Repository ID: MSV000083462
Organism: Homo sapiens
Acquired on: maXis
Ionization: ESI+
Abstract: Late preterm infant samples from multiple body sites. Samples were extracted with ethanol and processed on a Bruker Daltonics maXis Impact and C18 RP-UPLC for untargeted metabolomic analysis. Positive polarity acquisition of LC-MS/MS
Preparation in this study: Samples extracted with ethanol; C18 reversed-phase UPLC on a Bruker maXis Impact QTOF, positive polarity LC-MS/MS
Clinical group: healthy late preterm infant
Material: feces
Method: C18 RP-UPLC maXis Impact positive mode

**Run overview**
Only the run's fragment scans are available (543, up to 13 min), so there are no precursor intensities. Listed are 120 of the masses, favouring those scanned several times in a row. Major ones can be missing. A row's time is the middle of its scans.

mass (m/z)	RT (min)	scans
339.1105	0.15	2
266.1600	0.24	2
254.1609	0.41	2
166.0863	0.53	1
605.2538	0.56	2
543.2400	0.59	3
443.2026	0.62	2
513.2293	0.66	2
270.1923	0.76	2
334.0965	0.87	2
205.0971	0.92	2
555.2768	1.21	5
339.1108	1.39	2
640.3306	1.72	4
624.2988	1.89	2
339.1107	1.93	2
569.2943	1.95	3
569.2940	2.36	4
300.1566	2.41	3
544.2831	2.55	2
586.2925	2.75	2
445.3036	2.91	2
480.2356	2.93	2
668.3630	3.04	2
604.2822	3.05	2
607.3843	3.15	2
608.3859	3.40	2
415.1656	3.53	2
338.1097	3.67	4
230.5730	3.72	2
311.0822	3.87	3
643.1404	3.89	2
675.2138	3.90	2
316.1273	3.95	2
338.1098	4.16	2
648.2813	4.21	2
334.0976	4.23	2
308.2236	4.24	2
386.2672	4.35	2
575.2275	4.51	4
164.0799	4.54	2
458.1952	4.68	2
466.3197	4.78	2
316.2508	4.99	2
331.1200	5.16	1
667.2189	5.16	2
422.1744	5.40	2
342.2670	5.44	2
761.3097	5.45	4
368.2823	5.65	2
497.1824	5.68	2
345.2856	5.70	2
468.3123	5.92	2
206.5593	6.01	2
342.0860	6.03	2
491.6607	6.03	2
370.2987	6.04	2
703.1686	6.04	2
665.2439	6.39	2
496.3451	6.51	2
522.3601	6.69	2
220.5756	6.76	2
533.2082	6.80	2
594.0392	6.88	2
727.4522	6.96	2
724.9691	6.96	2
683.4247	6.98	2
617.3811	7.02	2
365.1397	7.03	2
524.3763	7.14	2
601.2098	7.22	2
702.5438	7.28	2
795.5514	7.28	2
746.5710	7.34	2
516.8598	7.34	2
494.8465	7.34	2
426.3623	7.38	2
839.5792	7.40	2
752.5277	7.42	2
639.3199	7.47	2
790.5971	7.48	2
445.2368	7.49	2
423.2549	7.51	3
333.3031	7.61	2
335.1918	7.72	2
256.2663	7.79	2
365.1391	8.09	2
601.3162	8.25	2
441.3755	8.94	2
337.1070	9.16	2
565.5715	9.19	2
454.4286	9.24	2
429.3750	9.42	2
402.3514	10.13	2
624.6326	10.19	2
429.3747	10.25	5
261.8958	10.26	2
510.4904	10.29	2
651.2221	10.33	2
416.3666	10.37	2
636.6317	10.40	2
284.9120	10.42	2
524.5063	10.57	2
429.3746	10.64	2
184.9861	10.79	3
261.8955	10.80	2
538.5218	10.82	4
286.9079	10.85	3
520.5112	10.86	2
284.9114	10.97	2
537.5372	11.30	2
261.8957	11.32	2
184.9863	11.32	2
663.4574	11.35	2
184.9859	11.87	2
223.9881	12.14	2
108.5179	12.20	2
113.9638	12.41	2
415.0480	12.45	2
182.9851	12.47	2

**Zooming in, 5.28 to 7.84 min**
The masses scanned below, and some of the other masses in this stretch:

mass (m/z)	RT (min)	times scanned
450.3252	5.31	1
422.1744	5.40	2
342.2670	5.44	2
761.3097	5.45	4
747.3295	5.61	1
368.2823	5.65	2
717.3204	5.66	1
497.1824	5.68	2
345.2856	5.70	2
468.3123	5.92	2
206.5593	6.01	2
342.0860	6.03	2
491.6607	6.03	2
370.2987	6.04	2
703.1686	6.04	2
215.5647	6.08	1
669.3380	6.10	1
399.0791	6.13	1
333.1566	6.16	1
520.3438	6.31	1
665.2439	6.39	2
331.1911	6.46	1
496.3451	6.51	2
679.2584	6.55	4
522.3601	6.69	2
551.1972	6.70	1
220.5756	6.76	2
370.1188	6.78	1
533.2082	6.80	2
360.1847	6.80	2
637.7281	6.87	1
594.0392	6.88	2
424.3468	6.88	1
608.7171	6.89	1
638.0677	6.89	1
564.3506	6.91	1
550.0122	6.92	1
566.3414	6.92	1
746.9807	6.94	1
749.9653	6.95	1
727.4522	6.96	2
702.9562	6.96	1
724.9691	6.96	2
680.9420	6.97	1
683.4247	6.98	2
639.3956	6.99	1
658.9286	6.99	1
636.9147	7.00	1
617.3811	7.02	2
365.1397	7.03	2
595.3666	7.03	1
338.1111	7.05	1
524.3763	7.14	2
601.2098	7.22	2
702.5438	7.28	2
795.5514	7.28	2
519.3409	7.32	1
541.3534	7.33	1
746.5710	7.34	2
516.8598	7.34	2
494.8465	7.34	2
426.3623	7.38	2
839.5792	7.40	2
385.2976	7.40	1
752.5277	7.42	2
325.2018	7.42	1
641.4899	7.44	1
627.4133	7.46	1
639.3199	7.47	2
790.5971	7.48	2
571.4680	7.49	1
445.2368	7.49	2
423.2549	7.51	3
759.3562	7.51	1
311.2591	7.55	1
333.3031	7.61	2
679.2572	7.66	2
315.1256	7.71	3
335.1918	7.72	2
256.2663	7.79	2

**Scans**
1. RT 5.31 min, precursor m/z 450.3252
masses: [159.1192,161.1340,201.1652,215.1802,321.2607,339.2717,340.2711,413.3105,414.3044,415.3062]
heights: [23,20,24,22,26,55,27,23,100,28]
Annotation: [M+H]+ of C26H43NO5. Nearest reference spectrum Glycoursodeoxycholic acid, CC(CCC(=O)NCC(=O)O)C1CCC2C3C(O)CC4CC(O)CCC4(C)C3CCC12C; the fit is partial, so an isomer is as likely. The isomer glycodeoxycholic acid (CC(CCC(=O)NCC(=O)O)C1CCC2C3CCC4CC(O)CCC4(C)C3CC(O)C12C) fits about as well.
Peak formulas, by exact mass: 161.1340: C12H17+ | 201.1652: C15H21+ | 215.1802: C16H23+ | 321.2607: C24H33+ | 339.2717: C24H35O+ | 414.3044: C26H40NO3+ (loss of 2 H2O)

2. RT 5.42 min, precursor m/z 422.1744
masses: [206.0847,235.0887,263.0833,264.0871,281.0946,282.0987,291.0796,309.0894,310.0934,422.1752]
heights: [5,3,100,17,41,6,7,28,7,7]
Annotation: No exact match. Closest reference: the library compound, CC(C)CC(NC(=O)c1cc(-c2ccccn2)nc2ccccc12)C(=O)O ([M+H]+ 364.1656), shifted by +58.0055 (+C2H2O2). Likely C23H23N3O5, observed as [M+H]+. The scaffold is a hypothesis.
Peak formulas, by exact mass: 235.0887: C15H11N2O+ | 263.0833: C16H11N2O2+ | 422.1752: C23H24N3O5+ (precursor)

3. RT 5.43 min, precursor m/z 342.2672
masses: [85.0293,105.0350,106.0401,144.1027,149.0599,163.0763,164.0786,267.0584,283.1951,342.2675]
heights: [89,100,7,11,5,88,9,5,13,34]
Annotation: Lipid: CAR 12:1 (C19H35NO4, [M+H]+).
Peak formulas, by exact mass: 85.0293: C4H5O2+ | 105.0350: C7H5O+ | 144.1027: C7H14NO2+ | 149.0599: C9H9O2+ | 163.0763: C10H11O2+ | 342.2675: C19H36NO4+ (precursor)

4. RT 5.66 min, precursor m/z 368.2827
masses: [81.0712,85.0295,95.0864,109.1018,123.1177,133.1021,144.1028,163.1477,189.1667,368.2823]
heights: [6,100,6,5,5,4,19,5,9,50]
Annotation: Level 3: CAR 14:2 | C21H37NO4 | [M+H]+.
Peak formulas, by exact mass: 81.0712: C6H9+ | 85.0295: C4H5O2+ | 95.0864: C7H11+ | 109.1018: C8H13+ | 123.1177: C9H15+ | 133.1021: C10H13+ | 144.1028: C7H14NO2+ | 163.1477: C12H19+ | 368.2823: C21H38NO4+ (precursor)

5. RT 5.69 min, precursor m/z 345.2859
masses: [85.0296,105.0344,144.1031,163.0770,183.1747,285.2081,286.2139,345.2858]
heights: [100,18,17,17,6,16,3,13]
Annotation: Candidate ion formulas, none certain: C17H37N4O3+, score 0.09. Small ions: 85.0296 C4H5O2+.

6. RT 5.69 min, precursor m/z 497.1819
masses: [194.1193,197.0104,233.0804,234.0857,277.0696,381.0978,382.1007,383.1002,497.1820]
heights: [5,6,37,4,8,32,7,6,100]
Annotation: C25H30NaO9+; most likely C25H30O9 as [M+Na]+. No structure assigned.
Peak formulas, by exact mass: 197.0104: C8H5O6+ | 381.0978: C19H18NaO7+ | 497.1820: C25H30NaO9+ (precursor)

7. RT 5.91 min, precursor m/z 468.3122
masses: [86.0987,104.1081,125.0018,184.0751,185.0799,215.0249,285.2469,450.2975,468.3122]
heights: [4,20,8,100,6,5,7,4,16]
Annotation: Fragments are those of a lysophosphatidylcholine. Mass fits LPC 14:0, C22H46NO7P, as [M+H]+. Branching and the place of the chain on the backbone are not determined.
Peak formulas, by exact mass: 104.1081: C5H14NO+ | 125.0018: C2H6O4P+ | 450.2975: C22H45NO6P+ (loss of H2O) | 468.3122: C22H47NO7P+ (precursor)

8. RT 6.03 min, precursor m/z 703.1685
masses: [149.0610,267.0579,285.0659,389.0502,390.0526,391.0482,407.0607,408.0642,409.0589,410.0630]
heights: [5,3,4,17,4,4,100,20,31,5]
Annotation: Candidate ion formulas, none certain: C28H35N2O17S+, score 0.20.

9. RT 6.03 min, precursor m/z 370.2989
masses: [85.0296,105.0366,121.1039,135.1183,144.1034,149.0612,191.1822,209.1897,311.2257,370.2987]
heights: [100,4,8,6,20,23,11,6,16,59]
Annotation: Level 3: CAR 14:1 | C21H39NO4 | [M+H]+.
Peak formulas, by exact mass: 85.0296: C4H5O2+ | 135.1183: C10H15+ | 144.1034: C7H14NO2+ | 149.0612: C9H9O2+ | 209.1897: C14H25O+ | 311.2257: C18H31O4+ (loss of C3H9N) | 370.2987: C21H40NO4+ (precursor)

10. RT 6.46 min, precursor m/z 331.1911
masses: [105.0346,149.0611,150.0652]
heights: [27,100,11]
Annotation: Tentatively 2-(2-heptoxyethoxy)ethyl benzoate, CCCCCCCOCCOCCOC(=O)c1ccccc1 (C18H28O4, [M+Na]+).
Chance of each structure for C18H28O4 [M+Na]+: 2-(2-heptoxyethoxy)ethyl benzoate, CCCCCCCOCCOCCOC(=O)c1ccccc1, p=0.58 | other, p=0.42
Peak formulas, by exact mass: 105.0346: C7H5O+ | 149.0611: C9H9O2+

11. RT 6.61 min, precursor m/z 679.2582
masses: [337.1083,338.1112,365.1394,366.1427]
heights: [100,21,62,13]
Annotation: Candidate ion formulas, none certain: C40H39O10+, score 0.17.

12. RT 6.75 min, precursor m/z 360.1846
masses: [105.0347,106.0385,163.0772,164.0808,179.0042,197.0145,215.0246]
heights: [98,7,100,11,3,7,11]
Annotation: Tentatively Di(propylene glycol) dibenzoate, CC(COCC(C)OC(=O)c1ccccc1)OC(=O)c1ccccc1 (C20H22O5, [M+NH4]+).
Chance of each structure for C20H22O5 [M+NH4]+: Di(propylene glycol) dibenzoate, CC(COCC(C)OC(=O)c1ccccc1)OC(=O)c1ccccc1, p=0.62 | 2-(2-benzoyloxypropoxy)propyl benzoate, CC(COC(=O)c1ccccc1)OCC(C)OC(=O)c1ccccc1, p=0.14 | 2-(1-benzoyloxypropan-2-yloxy)propyl benzoate, CC(COC(=O)c1ccccc1)OC(C)COC(=O)c1ccccc1, p=0.06 | 3-(3-benzoyloxypropoxy)propyl benzoate, O=C(OCCCOCCCOC(=O)c1ccccc1)c1ccccc1, p=0.04 | other, p=0.14
Peak formulas, by exact mass: 105.0347: C7H5O+ | 163.0772: C10H11O2+

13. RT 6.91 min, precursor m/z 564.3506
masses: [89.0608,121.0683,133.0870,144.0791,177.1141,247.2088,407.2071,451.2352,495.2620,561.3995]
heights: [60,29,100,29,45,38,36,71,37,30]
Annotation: Small ions: 89.0608 C4H9O2+.

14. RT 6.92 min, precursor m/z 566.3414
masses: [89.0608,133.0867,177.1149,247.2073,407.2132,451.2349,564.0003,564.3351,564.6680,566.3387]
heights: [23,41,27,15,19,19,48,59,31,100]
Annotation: Small ions: 89.0608 C4H9O2+.

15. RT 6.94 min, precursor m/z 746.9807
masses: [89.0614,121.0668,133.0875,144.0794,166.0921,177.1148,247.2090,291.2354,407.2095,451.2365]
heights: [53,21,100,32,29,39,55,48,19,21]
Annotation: Small ions: 89.0614 C4H9O2+.

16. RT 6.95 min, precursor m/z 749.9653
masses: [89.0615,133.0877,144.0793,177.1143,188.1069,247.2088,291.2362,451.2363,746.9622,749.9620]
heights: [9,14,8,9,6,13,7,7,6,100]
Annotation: Small ions: 89.0615 C4H9O2+.

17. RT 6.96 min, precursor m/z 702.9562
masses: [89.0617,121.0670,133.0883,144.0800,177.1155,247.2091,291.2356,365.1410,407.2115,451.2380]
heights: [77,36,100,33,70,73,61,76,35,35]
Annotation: Unknown.

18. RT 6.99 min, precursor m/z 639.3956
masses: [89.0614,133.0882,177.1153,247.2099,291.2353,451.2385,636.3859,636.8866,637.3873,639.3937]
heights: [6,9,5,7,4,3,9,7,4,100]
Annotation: Small ions: 89.0614 C4H9O2+.

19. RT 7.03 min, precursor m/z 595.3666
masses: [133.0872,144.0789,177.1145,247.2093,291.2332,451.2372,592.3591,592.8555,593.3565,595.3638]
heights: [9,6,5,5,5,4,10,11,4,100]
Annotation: Unknown.

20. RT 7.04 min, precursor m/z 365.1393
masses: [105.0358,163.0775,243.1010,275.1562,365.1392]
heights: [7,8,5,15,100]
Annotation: Best ion formula, uncertain: C20H22NaO5+. This scan alone may not settle the call.

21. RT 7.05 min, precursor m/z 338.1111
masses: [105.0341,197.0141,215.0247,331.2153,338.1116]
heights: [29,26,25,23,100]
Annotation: Best ion formula, uncertain: C18H18NaO5+. The selected precursor is its M+1 isotope peak.

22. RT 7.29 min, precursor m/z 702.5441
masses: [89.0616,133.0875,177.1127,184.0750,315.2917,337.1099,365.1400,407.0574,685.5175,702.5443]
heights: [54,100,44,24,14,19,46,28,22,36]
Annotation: Best ion formula, uncertain: C35H76NO12+.
Peak formulas, by exact mass: 89.0616: C4H9O2+ | 133.0875: C6H13O3+ | 177.1127: C8H17O4+ | 184.0750: C12H10NO+ | 315.2917: C19H39O3+ | 685.5175: C35H73O12+ (loss of NH3) | 702.5443: C35H76NO12+ (precursor)

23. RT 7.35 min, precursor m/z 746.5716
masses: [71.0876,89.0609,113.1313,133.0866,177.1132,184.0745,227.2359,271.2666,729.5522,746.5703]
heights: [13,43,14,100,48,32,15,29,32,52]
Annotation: Small ions: 113.1313 C8H17+, 89.0609 C4H9O2+.

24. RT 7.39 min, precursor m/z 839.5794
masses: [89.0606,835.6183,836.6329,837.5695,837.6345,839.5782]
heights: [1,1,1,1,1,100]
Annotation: Best ion formula, uncertain: C41H84NaO15+. This scan alone may not settle the call.

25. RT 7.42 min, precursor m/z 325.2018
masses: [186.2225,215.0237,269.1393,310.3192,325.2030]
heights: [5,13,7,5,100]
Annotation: The ion is C16H30NaO5+. Another ion of the same compound would help confirm this.

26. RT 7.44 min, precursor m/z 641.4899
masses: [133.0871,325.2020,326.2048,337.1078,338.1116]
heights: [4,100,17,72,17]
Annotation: Best ion formula, uncertain: C33H69O11+. This scan alone may not settle the call.

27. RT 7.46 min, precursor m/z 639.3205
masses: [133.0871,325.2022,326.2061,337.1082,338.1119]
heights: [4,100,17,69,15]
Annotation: Candidate ion formulas, none certain: C36H47O10+, score 0.15.

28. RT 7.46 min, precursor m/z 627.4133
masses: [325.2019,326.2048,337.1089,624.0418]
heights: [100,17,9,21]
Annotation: Best ion formula, uncertain: C32H60NaO10+.

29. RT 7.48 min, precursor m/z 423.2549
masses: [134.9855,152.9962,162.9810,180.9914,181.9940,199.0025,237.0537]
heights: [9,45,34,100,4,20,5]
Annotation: Tentatively dibutyl 2-dibutoxyphosphorylbutanedioate, CCCCOC(=O)CC(C(=O)OCCCC)P(=O)(OCCCC)OCCCC (C20H39O7P, [M+H]+). This scan alone may not settle the call.
Chance of each structure for C20H39O7P [M+H]+: dibutyl 2-dibutoxyphosphorylbutanedioate, CCCCOC(=O)CC(C(=O)OCCCC)P(=O)(OCCCC)OCCCC, p=0.57 | other, p=0.43
Peak formulas, by exact mass: 134.9855: C3H4O4P+ | 152.9962: C3H6O5P+ | 162.9810: C4H4O5P+ | 180.9914: C4H6O6P+ | 237.0537: C8H14O6P+

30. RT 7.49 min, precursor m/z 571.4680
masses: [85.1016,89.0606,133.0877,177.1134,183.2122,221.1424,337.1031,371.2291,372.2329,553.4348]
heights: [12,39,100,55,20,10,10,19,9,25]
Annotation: Small ions: 89.0606 C4H9O2+, 85.1016 C6H13+.

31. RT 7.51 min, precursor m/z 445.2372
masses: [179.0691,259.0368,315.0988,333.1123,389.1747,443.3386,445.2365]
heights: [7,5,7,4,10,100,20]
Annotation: Elutes with scan 29, and together they fit one molecule, C20H39O7P, as [M+H]+ there and [M+Na]+ here. That would make the ion C20H39NaO7P+.

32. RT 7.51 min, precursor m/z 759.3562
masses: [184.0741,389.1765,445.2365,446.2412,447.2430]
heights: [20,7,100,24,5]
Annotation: Candidate ion formulas, none certain: C40H55O14+, score 0.09.

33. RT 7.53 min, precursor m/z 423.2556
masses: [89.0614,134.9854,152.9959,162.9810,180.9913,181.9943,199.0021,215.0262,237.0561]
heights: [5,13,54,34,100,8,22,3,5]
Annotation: Best ion formula, uncertain: C20H40O7P+. This scan alone may not settle the call.
Chance of each structure for C20H39O7P [M+H]+: dibutyl 2-dibutoxyphosphorylbutanedioate, CCCCOC(=O)CC(C(=O)OCCCC)P(=O)(OCCCC)OCCCC, p=0.33 | other, p=0.67
Peak formulas, by exact mass: 89.0614: C4H9O2+ | 134.9854: C3H4O4P+ | 152.9959: C3H6O5P+ | 162.9810: C4H4O5P+ | 180.9913: C4H6O6P+

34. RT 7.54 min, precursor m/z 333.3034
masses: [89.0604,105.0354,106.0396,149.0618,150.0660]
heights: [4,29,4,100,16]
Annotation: Best ion formula, uncertain: C19H41O4+. This scan alone may not settle the call. Much of the strong signal is not assigned to this ion.

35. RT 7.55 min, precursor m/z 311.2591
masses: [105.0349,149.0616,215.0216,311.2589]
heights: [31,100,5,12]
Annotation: Best ion formula, uncertain: C19H35O3+. Another ion of the same compound would help confirm this. Much of the strong signal is not assigned to this ion.

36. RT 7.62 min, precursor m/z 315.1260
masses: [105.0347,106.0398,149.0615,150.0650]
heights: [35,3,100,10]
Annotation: [M+H]+ of C18H18O5; probably Diethylene glycol dibenzoate, O=C(OCCOCCOC(=O)c1ccccc1)c1ccccc1 or a near isomer.
Chance of each structure for C18H18O5 [M+H]+: Diethylene glycol dibenzoate, O=C(OCCOCCOC(=O)c1ccccc1)c1ccccc1, p=0.45 | other, p=0.55
Peak formulas, by exact mass: 105.0347: C7H5O+ | 149.0615: C9H9O2+

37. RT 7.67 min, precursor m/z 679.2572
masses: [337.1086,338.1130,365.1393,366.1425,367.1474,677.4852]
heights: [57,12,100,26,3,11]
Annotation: Candidate ion formulas, none certain: C40H39O10+, score 0.12.

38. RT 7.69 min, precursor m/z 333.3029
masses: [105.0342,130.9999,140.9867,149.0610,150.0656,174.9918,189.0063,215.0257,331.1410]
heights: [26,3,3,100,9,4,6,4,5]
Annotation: Best ion formula, uncertain: C19H41O4+. This scan alone may not settle the call.

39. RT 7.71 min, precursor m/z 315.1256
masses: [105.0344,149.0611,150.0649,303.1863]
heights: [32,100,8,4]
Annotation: [M+H]+ of C18H18O5; probably Diethylene glycol dibenzoate, O=C(OCCOCCOC(=O)c1ccccc1)c1ccccc1 or a near isomer.
Chance of each structure for C18H18O5 [M+H]+: Diethylene glycol dibenzoate, O=C(OCCOCCOC(=O)c1ccccc1)c1ccccc1, p=0.42 | other, p=0.58
Peak formulas, by exact mass: 105.0344: C7H5O+ | 149.0611: C9H9O2+

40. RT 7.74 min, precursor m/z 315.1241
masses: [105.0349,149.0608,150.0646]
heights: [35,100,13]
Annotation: [M+H]+ of C18H18O5; probably Diethylene glycol dibenzoate, O=C(OCCOCCOC(=O)c1ccccc1)c1ccccc1 or a near isomer.
Chance of each structure for C18H18O5 [M+H]+: Diethylene glycol dibenzoate, O=C(OCCOCCOC(=O)c1ccccc1)c1ccccc1, p=0.42 | other, p=0.58
Peak formulas, by exact mass: 105.0349: C7H5O+ | 149.0608: C9H9O2+

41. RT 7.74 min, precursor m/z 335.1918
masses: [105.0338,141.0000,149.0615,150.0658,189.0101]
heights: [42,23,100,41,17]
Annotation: Candidate ion formulas, none certain: C17H27N4OS+, score 0.10.

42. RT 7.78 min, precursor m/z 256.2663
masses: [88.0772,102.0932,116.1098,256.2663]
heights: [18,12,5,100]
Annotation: [M+H]+ of C16H33NO; a weak lead is Palmitamide, CCCCCCCCCCCCCCCC(N)=O or something close to it. Likely class: Fatty Acyls.
Chance of each structure for C16H33NO [M+H]+: Palmitamide, CCCCCCCCCCCCCCCC(N)=O, p=0.49 | N-methylpentadecanamide, CCCCCCCCCCCCCCC(=O)NC, p=0.05 | other, p=0.46
Peak formulas, by exact mass: 88.0772: C4H10NO+ | 102.0932: C5H12NO+ | 256.2663: C16H34NO+ (precursor)

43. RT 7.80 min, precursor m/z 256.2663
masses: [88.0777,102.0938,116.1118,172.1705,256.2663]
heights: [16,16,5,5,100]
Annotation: The ion is C16H34NO+. This scan alone may not settle the call.

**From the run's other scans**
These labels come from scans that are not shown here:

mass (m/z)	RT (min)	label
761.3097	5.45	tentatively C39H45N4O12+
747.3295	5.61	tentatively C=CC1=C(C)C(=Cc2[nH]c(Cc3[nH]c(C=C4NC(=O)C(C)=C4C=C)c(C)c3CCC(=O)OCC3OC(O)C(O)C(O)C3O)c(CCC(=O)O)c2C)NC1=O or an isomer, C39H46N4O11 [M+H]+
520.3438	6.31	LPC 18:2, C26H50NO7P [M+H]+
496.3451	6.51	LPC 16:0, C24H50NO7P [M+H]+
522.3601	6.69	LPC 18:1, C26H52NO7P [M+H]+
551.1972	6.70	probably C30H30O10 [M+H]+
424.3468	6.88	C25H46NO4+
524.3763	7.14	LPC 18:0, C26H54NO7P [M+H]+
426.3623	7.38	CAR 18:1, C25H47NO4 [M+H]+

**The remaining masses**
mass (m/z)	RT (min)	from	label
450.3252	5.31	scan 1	tentatively Glycoursodeoxycholic acid or an isomer, C26H43NO5 [M+H]+
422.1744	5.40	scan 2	probably C23H23N3O5 [M+H]+
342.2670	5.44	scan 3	CAR 12:1, C19H35NO4 [M+H]+
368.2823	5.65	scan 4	CAR 14:2, C21H37NO4 [M+H]+
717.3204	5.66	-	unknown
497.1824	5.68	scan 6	probably C25H30O9 [M+Na]+
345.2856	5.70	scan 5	unknown
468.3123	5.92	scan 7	LPC 14:0, C22H46NO7P [M+H]+
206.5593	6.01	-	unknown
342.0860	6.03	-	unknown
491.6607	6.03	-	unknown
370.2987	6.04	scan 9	CAR 14:1, C21H39NO4 [M+H]+
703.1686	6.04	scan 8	unknown
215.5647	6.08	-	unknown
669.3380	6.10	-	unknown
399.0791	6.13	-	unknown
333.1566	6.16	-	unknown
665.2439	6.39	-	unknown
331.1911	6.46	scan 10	tentatively 2-(2-heptoxyethoxy)ethyl benzoate, C18H28O4 [M+Na]+, usually a lab contaminant
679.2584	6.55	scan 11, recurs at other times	unknown (perhaps background, or a peak's tail)
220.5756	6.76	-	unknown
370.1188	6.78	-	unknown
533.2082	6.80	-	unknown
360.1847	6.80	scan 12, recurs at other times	tentatively Di(propylene glycol) dibenzoate, C20H22O5 [M+NH4]+, usually a lab contaminant (perhaps background, or a peak's tail)
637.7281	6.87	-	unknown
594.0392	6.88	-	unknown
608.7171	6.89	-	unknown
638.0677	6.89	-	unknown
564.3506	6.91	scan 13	unknown
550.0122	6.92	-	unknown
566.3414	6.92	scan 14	unknown
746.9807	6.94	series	likely an ethoxylated polymer, in a series 44.026 Da apart in neutral mass
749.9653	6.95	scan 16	unknown
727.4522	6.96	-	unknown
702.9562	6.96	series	likely an ethoxylated polymer, in a series 44.026 Da apart in neutral mass
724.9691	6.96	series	likely an ethoxylated polymer, in a series 44.026 Da apart in neutral mass
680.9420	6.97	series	likely an ethoxylated polymer, in a series 44.026 Da apart in neutral mass
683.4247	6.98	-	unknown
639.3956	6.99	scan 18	unknown
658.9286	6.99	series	likely an ethoxylated polymer, in a series 44.026 Da apart in neutral mass
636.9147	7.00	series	likely an ethoxylated polymer, in a series 44.026 Da apart in neutral mass
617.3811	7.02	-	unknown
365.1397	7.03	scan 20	tentatively C20H22NaO5+
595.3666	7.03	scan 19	unknown
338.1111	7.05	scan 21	perhaps an isotope peak of C18H18NaO5+
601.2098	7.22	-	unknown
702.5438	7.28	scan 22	tentatively C35H76NO12+
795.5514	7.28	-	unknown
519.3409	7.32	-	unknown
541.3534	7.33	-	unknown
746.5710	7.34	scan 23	unknown
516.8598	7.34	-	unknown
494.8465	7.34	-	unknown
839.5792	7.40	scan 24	tentatively C41H84NaO15+
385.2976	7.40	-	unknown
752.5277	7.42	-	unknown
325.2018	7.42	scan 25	probably C16H30NaO5+
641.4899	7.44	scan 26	tentatively C33H69O11+
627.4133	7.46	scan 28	tentatively C32H60NaO10+
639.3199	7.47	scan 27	unknown
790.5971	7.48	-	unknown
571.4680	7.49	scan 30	unknown
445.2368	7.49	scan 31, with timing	probably [M+Na]+ of the molecule that gives 423.2549 (tentatively dibutyl 2-dibutoxyphosphorylbutanedioate), usually a lab contaminant
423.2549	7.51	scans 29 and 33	tentatively dibutyl 2-dibutoxyphosphorylbutanedioate, C20H39O7P [M+H]+, usually a lab contaminant
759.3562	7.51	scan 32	unknown
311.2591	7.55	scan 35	tentatively C19H35O3+ (the spectrum may be mixed)
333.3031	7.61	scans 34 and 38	tentatively C19H41O4+ (the spectrum may be mixed)
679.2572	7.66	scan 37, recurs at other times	unknown (perhaps background, or a peak's tail)
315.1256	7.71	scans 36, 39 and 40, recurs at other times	likely Diethylene glycol dibenzoate or an isomer, C18H18O5 [M+H]+, usually a lab contaminant (perhaps background, or a peak's tail)
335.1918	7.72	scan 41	unknown
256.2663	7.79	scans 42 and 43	tentatively Palmitamide or an isomer, C16H33NO [M+H]+, usually a lab contaminant

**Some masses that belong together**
- At 7.51 min, 2 masses probably come from one molecule, tentatively dibutyl 2-dibutoxyphosphorylbutanedioate (C20H39O7P), usually a lab contaminant: 423.2549 [M+H]+ and 445.2368 [M+Na]+.